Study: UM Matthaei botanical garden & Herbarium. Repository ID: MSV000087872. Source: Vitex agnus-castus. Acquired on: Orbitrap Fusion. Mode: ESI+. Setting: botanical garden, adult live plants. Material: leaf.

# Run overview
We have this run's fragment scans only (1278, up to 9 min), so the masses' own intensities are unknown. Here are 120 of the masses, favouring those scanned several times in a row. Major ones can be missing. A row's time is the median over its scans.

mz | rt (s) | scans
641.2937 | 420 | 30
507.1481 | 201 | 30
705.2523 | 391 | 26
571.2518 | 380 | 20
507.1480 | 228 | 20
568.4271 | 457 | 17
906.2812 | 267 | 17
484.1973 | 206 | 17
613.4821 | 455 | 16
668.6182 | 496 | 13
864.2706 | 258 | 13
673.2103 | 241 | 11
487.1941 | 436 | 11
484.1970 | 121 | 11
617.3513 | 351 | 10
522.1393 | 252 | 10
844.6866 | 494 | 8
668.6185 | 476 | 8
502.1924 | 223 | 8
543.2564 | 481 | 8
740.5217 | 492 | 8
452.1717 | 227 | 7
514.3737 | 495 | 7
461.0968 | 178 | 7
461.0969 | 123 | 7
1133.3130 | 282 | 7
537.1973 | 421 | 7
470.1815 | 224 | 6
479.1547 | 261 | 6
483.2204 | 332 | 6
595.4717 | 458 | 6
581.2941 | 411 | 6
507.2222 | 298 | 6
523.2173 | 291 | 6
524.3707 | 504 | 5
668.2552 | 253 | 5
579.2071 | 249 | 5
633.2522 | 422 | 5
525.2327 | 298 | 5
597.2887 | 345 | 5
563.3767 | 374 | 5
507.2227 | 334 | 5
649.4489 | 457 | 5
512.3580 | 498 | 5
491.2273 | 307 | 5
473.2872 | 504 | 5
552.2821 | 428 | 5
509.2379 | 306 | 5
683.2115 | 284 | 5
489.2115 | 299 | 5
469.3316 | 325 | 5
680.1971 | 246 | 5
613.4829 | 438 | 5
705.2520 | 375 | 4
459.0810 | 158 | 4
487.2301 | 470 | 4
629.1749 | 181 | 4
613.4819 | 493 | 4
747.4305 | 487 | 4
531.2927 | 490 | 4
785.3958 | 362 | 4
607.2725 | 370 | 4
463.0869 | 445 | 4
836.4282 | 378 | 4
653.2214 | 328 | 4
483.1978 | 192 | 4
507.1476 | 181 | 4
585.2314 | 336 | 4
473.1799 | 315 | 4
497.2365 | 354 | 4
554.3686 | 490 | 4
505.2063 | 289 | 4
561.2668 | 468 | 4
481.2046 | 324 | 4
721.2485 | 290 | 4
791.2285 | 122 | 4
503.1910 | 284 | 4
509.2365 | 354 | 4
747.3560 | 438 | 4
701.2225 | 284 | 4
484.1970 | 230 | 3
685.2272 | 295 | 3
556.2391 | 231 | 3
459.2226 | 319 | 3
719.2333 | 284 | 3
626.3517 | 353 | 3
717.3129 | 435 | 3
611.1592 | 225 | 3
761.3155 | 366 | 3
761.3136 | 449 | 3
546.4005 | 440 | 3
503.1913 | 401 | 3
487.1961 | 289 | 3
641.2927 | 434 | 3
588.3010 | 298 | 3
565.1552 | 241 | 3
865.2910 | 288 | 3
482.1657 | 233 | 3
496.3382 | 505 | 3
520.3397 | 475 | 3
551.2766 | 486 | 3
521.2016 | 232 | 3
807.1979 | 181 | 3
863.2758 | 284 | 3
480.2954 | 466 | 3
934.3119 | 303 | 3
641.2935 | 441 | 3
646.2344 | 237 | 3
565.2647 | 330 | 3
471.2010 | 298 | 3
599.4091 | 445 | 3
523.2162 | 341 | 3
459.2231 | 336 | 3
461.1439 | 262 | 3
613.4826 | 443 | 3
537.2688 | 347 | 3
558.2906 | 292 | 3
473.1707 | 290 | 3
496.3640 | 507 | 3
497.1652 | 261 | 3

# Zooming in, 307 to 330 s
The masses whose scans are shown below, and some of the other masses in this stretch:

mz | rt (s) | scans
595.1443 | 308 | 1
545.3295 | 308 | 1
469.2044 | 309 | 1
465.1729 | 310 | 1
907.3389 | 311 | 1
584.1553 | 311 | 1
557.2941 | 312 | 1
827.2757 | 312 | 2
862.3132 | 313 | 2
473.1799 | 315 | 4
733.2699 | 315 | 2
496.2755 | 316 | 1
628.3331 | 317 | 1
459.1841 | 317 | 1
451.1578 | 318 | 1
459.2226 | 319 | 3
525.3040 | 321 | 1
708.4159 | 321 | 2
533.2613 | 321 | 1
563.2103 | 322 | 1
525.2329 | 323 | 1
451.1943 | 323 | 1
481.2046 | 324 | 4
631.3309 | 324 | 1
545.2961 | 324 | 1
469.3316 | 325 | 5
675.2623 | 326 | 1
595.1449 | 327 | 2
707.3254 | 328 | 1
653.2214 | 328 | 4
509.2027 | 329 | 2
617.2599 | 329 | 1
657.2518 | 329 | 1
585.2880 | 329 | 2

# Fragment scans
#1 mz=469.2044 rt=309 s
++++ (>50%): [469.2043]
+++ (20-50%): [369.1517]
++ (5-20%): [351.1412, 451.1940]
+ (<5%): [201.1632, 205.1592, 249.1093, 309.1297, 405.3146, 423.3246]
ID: Ion C21H34NaO10+, likely [M+Na]+ of C21H34O10; structure open. Confidence 0.97.
Assigned peaks:
- 469.2043 C21H34NaO10+ precursor
- 451.1940 C21H32NaO9+
- 369.1517 C16H26NaO8+
- 351.1412 C16H24NaO7+
- 309.1297 C14H22NaO6+
- 249.1093 C12H18NaO4+
- 205.1592 C14H21O+
- 201.1632 C15H21+

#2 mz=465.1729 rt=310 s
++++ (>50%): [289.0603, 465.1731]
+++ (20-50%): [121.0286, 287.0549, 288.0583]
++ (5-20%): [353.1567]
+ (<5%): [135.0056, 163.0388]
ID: Composition C21H30NaO10+; not identified further. A better scan would help confirm this.

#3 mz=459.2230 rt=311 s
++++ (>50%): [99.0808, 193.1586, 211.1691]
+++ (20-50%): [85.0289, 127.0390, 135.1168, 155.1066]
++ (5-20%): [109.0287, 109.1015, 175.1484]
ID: Composition C22H35O10+; not identified further. Confidence 0.96.
Assigned peaks:
- 211.1691 C13H23O2+
- 193.1586 C13H21O+
- 175.1484 C13H19+
- 155.1066 C9H15O2+
- 135.1168 C10H15+
- 127.0390 C6H7O3+
- 109.1015 C8H13+
- 109.0287 C6H5O2+
- 99.0808 C6H11O+
- 85.0289 C4H5O2+

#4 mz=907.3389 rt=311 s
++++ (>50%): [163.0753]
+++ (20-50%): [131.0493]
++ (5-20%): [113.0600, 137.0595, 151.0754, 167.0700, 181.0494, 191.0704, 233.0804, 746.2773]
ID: Best ion formula, uncertain: C42H55N2O20+. This ion alone may not settle the call. Confidence 0.54.
Assigned peaks:
- 233.0804 C13H13O4+
- 191.0704 C11H11O3+
- 181.0494 C9H9O4+
- 167.0700 C9H11O3+
- 163.0753 C10H11O2+
- 151.0754 C9H11O2+
- 137.0595 C8H9O2+
- 131.0493 C9H7O+
- 113.0600 C6H9O2+

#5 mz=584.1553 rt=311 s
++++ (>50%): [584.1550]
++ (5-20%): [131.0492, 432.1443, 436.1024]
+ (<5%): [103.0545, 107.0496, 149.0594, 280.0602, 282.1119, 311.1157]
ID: Ranked ion formulas (unconfirmed): C32H26NO10+ 0.54. If C32H26NO10+: fragment formulas: 436.1024 C23H18NO8+, 432.1443 C25H22NO6+, 282.1119 C17H16NO3+, 280.0602 C16H10NO4+, 149.0594 C9H9O2+, 131.0492 C9H7O+, 107.0496 C7H7O+, 103.0545 C8H7+.

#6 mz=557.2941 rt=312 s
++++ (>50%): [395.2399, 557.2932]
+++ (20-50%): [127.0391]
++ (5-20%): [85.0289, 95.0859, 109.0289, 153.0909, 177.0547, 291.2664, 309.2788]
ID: Precursor loses C6H10O5 to 395.2399. By mass alone: 127.0391 C6H7O3+, 109.0289 C6H5O2+, 95.0859 C7H11+, 85.0289 C4H5O2+.

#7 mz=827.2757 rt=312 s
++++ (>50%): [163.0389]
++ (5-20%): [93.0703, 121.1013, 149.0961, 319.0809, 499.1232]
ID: Best ion formula, uncertain: C39H48NaO18+. A better scan would help confirm this. Confidence 0.55.
Assigned peaks:
- 319.0809 C16H15O7+
- 163.0389 C9H7O3+
- 149.0961 C10H13O+
- 121.1013 C9H13+
- 93.0703 C7H9+

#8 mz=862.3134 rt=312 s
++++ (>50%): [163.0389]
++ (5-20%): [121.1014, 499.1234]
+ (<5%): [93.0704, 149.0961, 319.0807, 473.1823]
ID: Ion C41H52NO19+, likely [M+NH4]+ of C41H48O19; structure open. Confidence 0.92.
Assigned peaks:
- 499.1234 C25H23O11+
- 319.0807 C16H15O7+
- 163.0389 C9H7O3+
- 149.0961 C10H13O+
- 121.1014 C9H13+

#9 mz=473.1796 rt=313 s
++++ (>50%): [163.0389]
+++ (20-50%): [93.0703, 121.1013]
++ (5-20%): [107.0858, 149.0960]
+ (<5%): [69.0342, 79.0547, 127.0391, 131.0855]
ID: Composition C25H29O9+; not identified further. Confidence 1.00.
Assigned peaks:
- 163.0389 C9H7O3+
- 149.0960 C10H13O+
- 131.0855 C10H11+
- 121.1013 C9H13+
- 107.0858 C8H11+
- 93.0703 C7H9+

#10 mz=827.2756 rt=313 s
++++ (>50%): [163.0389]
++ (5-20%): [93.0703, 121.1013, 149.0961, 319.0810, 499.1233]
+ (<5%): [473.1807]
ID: By mass alone: 121.1013 C9H13+, 93.0703 C7H9+.

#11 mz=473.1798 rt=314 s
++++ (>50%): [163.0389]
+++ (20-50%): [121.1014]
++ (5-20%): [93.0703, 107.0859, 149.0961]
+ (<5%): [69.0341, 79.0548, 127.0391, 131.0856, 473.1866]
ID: Composition C25H29O9+; not identified further. Confidence 1.00.
Assigned peaks:
- 473.1866 C25H29O9+ precursor
- 163.0389 C9H7O3+
- 149.0961 C10H13O+
- 127.0391 C6H7O3+
- 121.1014 C9H13+
- 107.0859 C8H11+
- 93.0703 C7H9+

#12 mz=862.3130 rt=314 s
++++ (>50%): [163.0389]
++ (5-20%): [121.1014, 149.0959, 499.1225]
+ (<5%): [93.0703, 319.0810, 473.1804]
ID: Ion C41H52NO19+, likely [M+NH4]+ of C41H48O19; structure open. Confidence 0.92.
Assigned peaks:
- 499.1225 C25H23O11+
- 319.0810 C16H15O7+
- 163.0389 C9H7O3+
- 149.0959 C10H13O+
- 121.1014 C9H13+

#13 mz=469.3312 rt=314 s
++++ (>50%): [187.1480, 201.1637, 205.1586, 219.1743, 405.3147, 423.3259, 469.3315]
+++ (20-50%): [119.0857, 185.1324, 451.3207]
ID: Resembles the [M+H]+ spectrum of a known compound (C=C(C)C1CCC2(C(=O)O)CCC3(C)C(CCC4C5(C)CCC(=O)C(C)(C)C5C(O)CC43C)C12, m/z 471.3469); the precursor differs by -H2. (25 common, 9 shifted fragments) Ion C30H45O4+, neutral C30H44O4. Probably two fewer hydrogens (one more ring or double bond); the site is not known. The scaffold is a hypothesis.
Assigned peaks:
- 469.3315 C30H45O4+ precursor
- 451.3207 C30H43O3+
- 405.3147 C29H41O+
- 219.1743 C15H23O+
- 205.1586 C14H21O+
- 201.1637 C15H21+
- 187.1480 C14H19+
- 185.1324 C14H17+
- 119.0857 C9H11+

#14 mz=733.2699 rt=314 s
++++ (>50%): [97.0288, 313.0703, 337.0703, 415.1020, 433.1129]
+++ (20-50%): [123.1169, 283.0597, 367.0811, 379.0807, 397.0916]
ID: Ion C36H45O16+, likely [M+H]+ of C36H44O16; structure open. Confidence 0.78.
Assigned peaks:
- 433.1129 C21H21O10+
- 415.1020 C21H19O9+
- 397.0916 C21H17O8+
- 379.0807 C21H15O7+
- 367.0811 C20H15O7+
- 337.0703 C19H13O6+
- 313.0703 C17H13O6+
- 283.0597 C16H11O5+
- 123.1169 C9H15+
- 97.0288 C5H5O2+

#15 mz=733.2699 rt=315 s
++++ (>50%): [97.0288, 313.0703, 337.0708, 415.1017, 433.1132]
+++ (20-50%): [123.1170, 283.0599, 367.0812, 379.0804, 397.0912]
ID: Ion C36H45O16+, likely [M+H]+ of C36H44O16; structure open. Confidence 0.78.
Assigned peaks:
- 433.1132 C21H21O10+
- 415.1017 C21H19O9+
- 397.0912 C21H17O8+
- 379.0804 C21H15O7+
- 367.0812 C20H15O7+
- 337.0708 C19H13O6+
- 313.0703 C17H13O6+
- 283.0599 C16H11O5+
- 123.1170 C9H15+
- 97.0288 C5H5O2+

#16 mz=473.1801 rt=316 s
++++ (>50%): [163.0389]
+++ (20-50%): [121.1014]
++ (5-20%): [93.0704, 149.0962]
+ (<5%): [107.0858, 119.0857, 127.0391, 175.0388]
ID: Composition C25H29O9+; not identified further. Confidence 1.00.
Assigned peaks:
- 175.0388 C10H7O3+
- 163.0389 C9H7O3+
- 149.0962 C10H13O+
- 127.0391 C6H7O3+
- 121.1014 C9H13+
- 119.0857 C9H11+
- 93.0704 C7H9+

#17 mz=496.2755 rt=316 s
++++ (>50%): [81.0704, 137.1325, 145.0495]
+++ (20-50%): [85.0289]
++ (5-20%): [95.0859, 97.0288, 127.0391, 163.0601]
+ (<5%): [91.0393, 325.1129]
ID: [M+NH4]+ of C22H38O11; a weak lead is Jasminoside N, CC(C)=CCCC(C)=CCOC1OC(COC2OC(CO)C(O)C(O)C2O)C(O)C(O)C1O or something close to it. Confidence 0.51. Class: Prenol lipids.
Chance of each structure for C22H38O11 [M+NH4]+:
- Jasminoside N, CC(C)=CCCC(C)=CCOC1OC(COC2OC(CO)C(O)C(O)C2O)C(O)C(O)C1O 0.12
- C=CC(C)(CCC=C(C)C)OC1OC(CO)C(OC2OC(CO)C(O)C(O)C2O)C(O)C1O 0.09
- CC(C)=CCCC(C)=CCOC1OC(CO)C(OC2OC(CO)C(O)C(O)C2O)C(O)C1O 0.06
- C=CC(C)(CCC=C(C)C)OC1OC(COC2OC(CO)C(O)C(O)C2O)C(O)C(O)C1O (in silico) 0.03
- none of these 0.70
Assigned peaks:
- 325.1129 C12H21O10+
- 163.0601 C6H11O5+
- 145.0495 C6H9O4+
- 137.1325 C10H17+
- 127.0391 C6H7O3+
- 97.0288 C5H5O2+
- 95.0859 C7H11+
- 85.0289 C4H5O2+
- 81.0704 C6H9+

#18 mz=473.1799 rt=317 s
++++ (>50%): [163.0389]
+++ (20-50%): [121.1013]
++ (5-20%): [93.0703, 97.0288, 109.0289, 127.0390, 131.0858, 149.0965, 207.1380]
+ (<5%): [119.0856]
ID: Composition C25H29O9+; not identified further. Confidence 1.00.
Assigned peaks:
- 207.1380 C13H19O2+
- 163.0389 C9H7O3+
- 149.0965 C10H13O+
- 131.0858 C10H11+
- 127.0390 C6H7O3+
- 121.1013 C9H13+
- 119.0856 C9H11+
- 109.0289 C6H5O2+
- 97.0288 C5H5O2+
- 93.0703 C7H9+

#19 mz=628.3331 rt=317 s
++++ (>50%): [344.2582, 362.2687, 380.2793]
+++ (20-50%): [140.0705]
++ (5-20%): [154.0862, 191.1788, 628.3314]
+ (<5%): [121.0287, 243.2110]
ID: Best ion formula, uncertain: C31H50NO12+. A better scan would help confirm this. Confidence 0.90.
Assigned peaks:
- 628.3314 C31H50NO12+ precursor
- 380.2793 C22H38NO4+
- 362.2687 C22H36NO3+
- 344.2582 C22H34NO2+
- 191.1788 C14H23+
- 154.0862 C8H12NO2+
- 121.0287 C7H5O2+

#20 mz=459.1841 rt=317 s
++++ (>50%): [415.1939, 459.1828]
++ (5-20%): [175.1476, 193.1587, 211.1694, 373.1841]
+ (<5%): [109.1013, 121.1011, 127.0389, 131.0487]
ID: Composition C19H32NaO11+; not identified further. This ion alone may not settle the call. Confidence 0.90.
Assigned peaks:
- 459.1828 C19H32NaO11+ precursor
- 415.1939 C18H32NaO9+
- 373.1841 C16H30NaO8+
- 211.1694 C13H23O2+
- 193.1587 C13H21O+
- 175.1476 C13H19+
- 131.0487 C9H7O+
- 127.0389 C6H7O3+
- 121.1011 C9H13+
- 109.1013 C8H13+

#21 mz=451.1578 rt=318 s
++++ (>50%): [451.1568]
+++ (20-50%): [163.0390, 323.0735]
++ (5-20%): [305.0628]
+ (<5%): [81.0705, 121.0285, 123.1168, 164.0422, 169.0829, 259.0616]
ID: Ion C20H28NaO10+, likely [M+Na]+ of C20H28O10; structure open. Confidence 0.80. Class: Fatty Acyls.
Assigned peaks:
- 451.1568 C20H28NaO10+ precursor
- 323.0735 C13H16NaO8+
- 305.0628 C13H14NaO7+
- 169.0829 C7H14NaO3+
- 163.0390 C9H7O3+
- 123.1168 C9H15+
- 121.0285 C7H5O2+
- 81.0705 C6H9+

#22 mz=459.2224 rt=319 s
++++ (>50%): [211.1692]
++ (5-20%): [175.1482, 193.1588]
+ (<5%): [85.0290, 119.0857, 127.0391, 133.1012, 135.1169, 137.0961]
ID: Composition C22H35O10+; not identified further. Confidence 1.00. Class: Fatty Acyls.
Assigned peaks:
- 211.1692 C13H23O2+
- 193.1588 C13H21O+
- 175.1482 C13H19+
- 137.0961 C9H13O+
- 135.1169 C10H15+

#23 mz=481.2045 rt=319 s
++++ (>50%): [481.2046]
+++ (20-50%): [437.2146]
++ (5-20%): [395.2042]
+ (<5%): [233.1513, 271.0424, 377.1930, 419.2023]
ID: Ion C22H34NaO10+, likely [M+Na]+ of C22H34O10; structure open. Confidence 0.97.
Chance of each structure for C22H34O10 [M+Na]+:
- CC1=CC(=O)CC(C)(C)C1CCC(C)OC1OC(COC(=O)CC(=O)O)C(O)C(O)C1O 0.35
- none of these 0.65
Assigned peaks:
- 481.2046 C22H34NaO10+ precursor
- 437.2146 C21H34NaO8+
- 419.2023 C21H32NaO7+
- 395.2042 C19H32NaO7+
- 271.0424 C9H12NaO8+
- 233.1513 C13H22NaO2+

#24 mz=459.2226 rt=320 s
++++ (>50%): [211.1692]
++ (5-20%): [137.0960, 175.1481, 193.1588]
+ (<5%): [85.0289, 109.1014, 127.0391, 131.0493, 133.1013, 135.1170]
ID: Comes out with scan 23, and the two masses fit one molecule, C22H34O10, as [M+Na]+ there and [M+H]+ here. [M+H]+ of C22H34O10; a weak lead is CC1=CC(=O)CC(C)(C)C1CCC(C)OC1OC(COC(=O)CC(=O)O)C(O)C(O)C1O or something close to it. Confidence 0.67. Class: Fatty Acyls.
Assigned peaks:
- 211.1692 C13H23O2+
- 193.1588 C13H21O+
- 175.1481 C13H19+
- 137.0960 C9H13O+
- 135.1170 C10H15+

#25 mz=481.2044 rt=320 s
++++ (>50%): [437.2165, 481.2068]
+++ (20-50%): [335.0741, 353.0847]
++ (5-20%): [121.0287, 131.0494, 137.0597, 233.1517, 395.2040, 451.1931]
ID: Elutes with scan 24, and together they fit one molecule, C22H34O10, as [M+H]+ there and [M+Na]+ here. The ion is then C22H34NaO10+.
Chance of each structure for C22H34O10 [M+Na]+:
- CC1=CC(=O)CC(C)(C)C1CCC(C)OC1OC(COC(=O)CC(=O)O)C(O)C(O)C1O 0.15
- none of these 0.85
Assigned peaks:
- 481.2068 C22H34NaO10+ precursor
- 451.1931 C21H32NaO9+
- 437.2165 C21H34NaO8+
- 395.2040 C19H32NaO7+
- 353.0847 C14H18NaO9+
- 335.0741 C14H16NaO8+
- 233.1517 C13H22NaO2+
- 137.0597 C8H9O2+
- 131.0494 C9H7O+
- 121.0287 C7H5O2+

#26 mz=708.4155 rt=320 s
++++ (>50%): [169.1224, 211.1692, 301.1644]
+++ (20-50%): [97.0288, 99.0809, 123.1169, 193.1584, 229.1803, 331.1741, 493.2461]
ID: Best ion formula, uncertain: C32H63NNaO14+. This ion alone may not settle the call. Confidence 0.70.
Assigned peaks:
- 301.1644 C15H25O6+
- 229.1803 C13H25O3+
- 211.1692 C13H23O2+
- 193.1584 C13H21O+
- 169.1224 C10H17O2+
- 123.1169 C9H15+
- 99.0809 C6H11O+
- 97.0288 C5H5O2+

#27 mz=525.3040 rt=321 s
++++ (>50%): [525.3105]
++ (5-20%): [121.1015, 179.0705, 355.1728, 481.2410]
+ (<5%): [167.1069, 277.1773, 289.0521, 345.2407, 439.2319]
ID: Precursor loses C6H12O6 to 345.2407. By mass alone: 121.1015 C9H13+. Ranked ion formulas (unconfirmed): C26H46NaO9+ 0.15.

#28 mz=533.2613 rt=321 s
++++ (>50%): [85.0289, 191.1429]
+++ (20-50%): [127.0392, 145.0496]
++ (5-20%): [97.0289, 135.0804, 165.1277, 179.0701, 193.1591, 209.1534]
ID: Composition C25H41O12+; not identified further. Confidence 0.98.
Assigned peaks:
- 209.1534 C13H21O2+
- 193.1591 C13H21O+
- 191.1429 C13H19O+
- 179.0701 C10H11O3+
- 165.1277 C11H17O+
- 145.0496 C6H9O4+
- 135.0804 C9H11O+
- 127.0392 C6H7O3+
- 97.0289 C5H5O2+
- 85.0289 C4H5O2+

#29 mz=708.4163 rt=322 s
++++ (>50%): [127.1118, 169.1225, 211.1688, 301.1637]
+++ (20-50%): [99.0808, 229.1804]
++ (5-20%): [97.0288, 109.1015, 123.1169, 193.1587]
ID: By mass alone: 169.1225 C10H17O2+, 127.1118 C8H15O+, 123.1169 C9H15+, 109.1015 C8H13+, 99.0808 C6H11O+, 97.0288 C5H5O2+. Ranked ion formulas (unconfirmed): C34H62NO14+ 0.46.

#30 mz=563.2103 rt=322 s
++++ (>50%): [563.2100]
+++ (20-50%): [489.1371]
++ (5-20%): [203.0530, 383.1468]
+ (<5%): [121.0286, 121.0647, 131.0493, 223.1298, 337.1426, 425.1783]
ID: [M+Na]+ of C26H36O12; a weak lead is CCCCOC1CC2C(O)C=C(COC(=O)c3ccc(O)cc3)C2C(OC2OC(CO)C(O)C(O)C2O)O1 or something close to it. Confidence 0.69. Class: Prenol lipids.
Assigned peaks:
- 563.2100 C26H36NaO12+ precursor
- 489.1371 C22H26NaO11+
- 425.1783 C19H30NaO9+
- 383.1468 C20H24NaO6+
- 337.1426 C19H22NaO4+
- 223.1298 C11H20NaO3+
- 203.0530 C6H12NaO6+
- 131.0493 C9H7O+
- 121.0647 C8H9O+
- 121.0286 C7H5O2+

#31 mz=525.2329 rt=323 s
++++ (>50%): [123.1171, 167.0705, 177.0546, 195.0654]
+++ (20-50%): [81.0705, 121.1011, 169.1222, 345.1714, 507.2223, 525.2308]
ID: Composition C26H37O11+; not identified further. Confidence 1.00.
Assigned peaks:
- 525.2308 C26H37O11+ precursor
- 507.2223 C26H35O10+
- 345.1714 C20H25O5+
- 195.0654 C10H11O4+
- 177.0546 C10H9O3+
- 169.1222 C10H17O2+
- 167.0705 C9H11O3+
- 123.1171 C9H15+
- 121.1011 C9H13+
- 81.0705 C6H9+

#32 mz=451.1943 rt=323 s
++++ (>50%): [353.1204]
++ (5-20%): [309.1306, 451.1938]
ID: Best ion formula, uncertain: C21H32NaO9+. Confidence 0.66.
Assigned peaks:
- 451.1938 C21H32NaO9+ precursor
- 353.1204 C15H22NaO8+
- 309.1306 C14H22NaO6+

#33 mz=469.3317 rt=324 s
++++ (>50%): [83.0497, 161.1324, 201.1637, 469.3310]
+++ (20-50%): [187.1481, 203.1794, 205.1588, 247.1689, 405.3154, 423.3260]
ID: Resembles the [M+H]+ spectrum of 3-Hydroxy-11-ursen-28,13-olide (CC1CCC23CCC4(C)C5(C)CCC6C(C)(C)C(O)CCC6(C)C5C=CC4(OC2=O)C3C1C, m/z 455.3520); the precursor differs by +O -H2. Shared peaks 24, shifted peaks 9. Ion C30H45O4+, neutral C30H44O4. The formula is firmer than the structure.
Assigned peaks:
- 469.3310 C30H45O4+ precursor
- 423.3260 C29H43O2+
- 405.3154 C29H41O+
- 247.1689 C16H23O2+
- 205.1588 C14H21O+
- 203.1794 C15H23+
- 201.1637 C15H21+
- 187.1481 C14H19+
- 161.1324 C12H17+
- 83.0497 C5H7O+

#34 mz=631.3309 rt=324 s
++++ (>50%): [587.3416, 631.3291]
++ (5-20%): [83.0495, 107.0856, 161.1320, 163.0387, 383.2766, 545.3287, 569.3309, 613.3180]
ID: Ion C29H52NaO13+, likely [M+Na]+ of C29H52O13; structure open. A better scan would help confirm this. Confidence 0.77.
Assigned peaks:
- 631.3291 C29H52NaO13+ precursor
- 613.3180 C29H50NaO12+
- 587.3416 C28H52NaO11+
- 569.3309 C28H50NaO10+
- 545.3287 C26H50NaO10+
- 383.2766 C20H40NaO5+
- 163.0387 C9H7O3+
- 161.1320 C12H17+
- 107.0856 C8H11+
- 83.0495 C5H7O+

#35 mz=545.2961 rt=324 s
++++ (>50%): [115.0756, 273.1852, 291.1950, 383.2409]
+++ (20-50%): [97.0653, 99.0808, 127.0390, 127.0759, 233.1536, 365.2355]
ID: Best ion formula, uncertain: C27H45O11+. Confidence 0.79.
Assigned peaks:
- 291.1950 C18H27O3+
- 273.1852 C18H25O2+
- 233.1536 C15H21O2+
- 127.0759 C7H11O2+
- 127.0390 C6H7O3+
- 115.0756 C6H11O2+
- 99.0808 C6H11O+
- 97.0653 C6H9O+

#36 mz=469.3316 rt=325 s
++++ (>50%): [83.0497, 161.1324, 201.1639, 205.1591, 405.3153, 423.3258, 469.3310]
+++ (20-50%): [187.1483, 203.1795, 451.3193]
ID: Level 3: related to the [M+H]+ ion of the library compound, C=C(C)C1CCC2(C(=O)O)CCC3(C)C(CCC4C5(C)CCC(=O)C(C)(C)C5C(O)CC43C)C12, with -H2 (-2.0157 Da). (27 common, 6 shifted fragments) Likely C30H44O4, observed as [M+H]+. The link is tentative.
Assigned peaks:
- 469.3310 C30H45O4+ precursor
- 451.3193 C30H43O3+
- 405.3153 C29H41O+
- 205.1591 C14H21O+
- 203.1795 C15H23+
- 201.1639 C15H21+
- 187.1483 C14H19+
- 161.1324 C12H17+

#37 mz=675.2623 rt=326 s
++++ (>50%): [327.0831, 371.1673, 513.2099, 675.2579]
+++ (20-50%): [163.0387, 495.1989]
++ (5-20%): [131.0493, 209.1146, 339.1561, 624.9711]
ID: Precursor loses C6H10O5 to 513.2099, C6H12O6 to 495.1989. Ranked ion formulas (unconfirmed): C32H44NaO14+ 0.59. Top candidate: [M+Na]+ of C32H44O14. If C32H44NaO14+: fragment formulas: 495.1989 C26H32NaO8+, 371.1673 C16H28NaO8+, 339.1561 C19H24NaO4+, 327.0831 C16H16NaO6+, 209.1146 C10H18NaO3+, 163.0387 C9H7O3+, 131.0493 C9H7O+.

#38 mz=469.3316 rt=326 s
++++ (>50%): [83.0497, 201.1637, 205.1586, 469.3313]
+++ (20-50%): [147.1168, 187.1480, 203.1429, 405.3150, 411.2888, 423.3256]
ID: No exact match. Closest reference: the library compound, C=C(C)C1CCC2(C(=O)O)CCC3(C)C(CCC4C5(C)CCC(=O)C(C)(C)C5C(O)CC43C)C12 ([M+H]+ 471.3469), shifted by -2.0157 (-H2). (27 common, 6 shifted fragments) So [M+H]+ of C30H44O4. The link is tentative.
Assigned peaks:
- 469.3313 C30H45O4+ precursor
- 405.3150 C29H41O+
- 205.1586 C14H21O+
- 203.1429 C14H19O+
- 201.1637 C15H21+
- 187.1480 C14H19+
- 147.1168 C11H15+

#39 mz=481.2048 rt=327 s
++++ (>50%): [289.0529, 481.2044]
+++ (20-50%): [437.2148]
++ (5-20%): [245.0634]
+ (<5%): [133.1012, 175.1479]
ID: Elutes with scan 24, and the two masses fit one molecule, C22H34O10, as [M+H]+ there and [M+Na]+ here. The ion is then C22H34NaO10+.
Chance of each structure for C22H34O10 [M+Na]+:
- CC1=CC(O)CC(C)(C)C1C=CC(C)OC1OC(COC(=O)CC(=O)O)C(O)C(O)C1O (in silico) 0.10
- CC1=C(C=CC(C)O)C(C)(C)CC(OC2OC(COC(=O)CC(=O)O)C(O)C(O)C2O)C1 (in silico) 0.04
- none of these 0.86
Assigned peaks:
- 481.2044 C22H34NaO10+ precursor
- 437.2148 C21H34NaO8+
- 289.0529 C9H14NaO9+
- 245.0634 C8H14NaO7+
- 175.1479 C13H19+

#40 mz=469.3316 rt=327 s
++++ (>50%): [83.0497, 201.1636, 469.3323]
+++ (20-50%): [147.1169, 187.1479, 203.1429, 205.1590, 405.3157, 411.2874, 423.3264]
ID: Level 3: related to the [M+H]+ ion of a known compound, C=C(C)C1CCC2(C(=O)O)CCC3(C)C(CCC4C5(C)CCC(=O)C(C)(C)C5C(O)CC43C)C12, with -H2 (-2.0157 Da). (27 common, 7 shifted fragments) Formula C30H44O4, [M+H]+. The scaffold is a hypothesis.
Assigned peaks:
- 469.3323 C30H45O4+ precursor
- 405.3157 C29H41O+
- 205.1590 C14H21O+
- 203.1429 C14H19O+
- 201.1636 C15H21+
- 187.1479 C14H19+
- 147.1169 C11H15+

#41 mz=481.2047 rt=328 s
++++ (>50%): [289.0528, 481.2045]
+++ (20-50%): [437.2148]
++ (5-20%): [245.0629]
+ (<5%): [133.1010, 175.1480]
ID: Elutes with scan 24, and together they fit one molecule, C22H34O10, as [M+H]+ there and [M+Na]+ here. That would make the ion C22H34NaO10+.
Chance of each structure for C22H34O10 [M+Na]+:
- CC1=CC(O)CC(C)(C)C1C=CC(C)OC1OC(COC(=O)CC(=O)O)C(O)C(O)C1O (in silico) 0.10
- CC1=C(C=CC(C)O)C(C)(C)CC(OC2OC(COC(=O)CC(=O)O)C(O)C(O)C2O)C1 (in silico) 0.04
- none of these 0.86
Assigned peaks:
- 481.2045 C22H34NaO10+ precursor
- 437.2148 C21H34NaO8+
- 289.0528 C9H14NaO9+
- 245.0629 C8H14NaO7+
- 175.1480 C13H19+
- 133.1010 C10H13+

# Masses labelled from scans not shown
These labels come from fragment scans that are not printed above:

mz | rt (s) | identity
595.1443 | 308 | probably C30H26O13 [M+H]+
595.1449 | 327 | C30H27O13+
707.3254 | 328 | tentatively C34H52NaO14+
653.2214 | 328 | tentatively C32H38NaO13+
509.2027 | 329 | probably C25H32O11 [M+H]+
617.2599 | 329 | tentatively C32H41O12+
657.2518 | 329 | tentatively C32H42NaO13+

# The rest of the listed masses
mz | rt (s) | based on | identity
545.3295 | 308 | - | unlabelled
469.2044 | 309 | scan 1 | probably C21H34O10 [M+Na]+
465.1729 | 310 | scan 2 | probably C21H30NaO10+
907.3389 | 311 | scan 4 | tentatively C42H55N2O20+
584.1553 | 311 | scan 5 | unlabelled
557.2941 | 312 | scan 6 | unlabelled
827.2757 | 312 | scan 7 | tentatively C39H48NaO18+
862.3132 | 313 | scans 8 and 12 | probably C41H48O19 [M+NH4]+
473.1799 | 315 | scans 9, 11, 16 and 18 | C25H29O9+
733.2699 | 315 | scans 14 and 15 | probably C36H44O16 [M+H]+
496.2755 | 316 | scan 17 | tentatively Jasminoside N or an isomer, C22H38O11 [M+NH4]+
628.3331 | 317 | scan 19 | tentatively C31H50NO12+
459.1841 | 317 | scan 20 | probably C19H32NaO11+
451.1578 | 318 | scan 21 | probably C20H28O10 [M+Na]+
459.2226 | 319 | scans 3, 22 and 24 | tentatively CC1=CC(=O)CC(C)(C)C1CCC(C)OC1OC(COC(=O)CC(=O)O)C(O)C(O)C1O or an isomer, C22H34O10 [M+H]+
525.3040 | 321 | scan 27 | unlabelled
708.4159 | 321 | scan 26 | tentatively C32H63NNaO14+
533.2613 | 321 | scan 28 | C25H41O12+
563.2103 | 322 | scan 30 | tentatively CCCCOC1CC2C(O)C=C(COC(=O)c3ccc(O)cc3)C2C(OC2OC(CO)C(O)C(O)C2O)O1 or an isomer, C26H36O12 [M+Na]+
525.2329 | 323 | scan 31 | C26H37O11+
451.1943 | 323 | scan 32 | tentatively C21H32NaO9+
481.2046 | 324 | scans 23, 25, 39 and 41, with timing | probably [M+Na]+ of the molecule that gives 459.2226 (C22H34O10)
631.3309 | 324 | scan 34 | probably C29H52O13 [M+Na]+
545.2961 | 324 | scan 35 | tentatively C27H45O11+
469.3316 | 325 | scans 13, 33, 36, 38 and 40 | probably C30H44O4 [M+H]+
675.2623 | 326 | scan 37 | unlabelled
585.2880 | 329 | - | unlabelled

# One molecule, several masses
- At 319 s, 2 masses probably come from one molecule, tentatively CC1=CC(=O)CC(C)(C)C1CCC(C)OC1OC(COC(=O)CC(=O)O)C(O)C(O)C1O or an isomer (C22H34O10): 459.2226 [M+H]+ and 481.2046 [M+Na]+.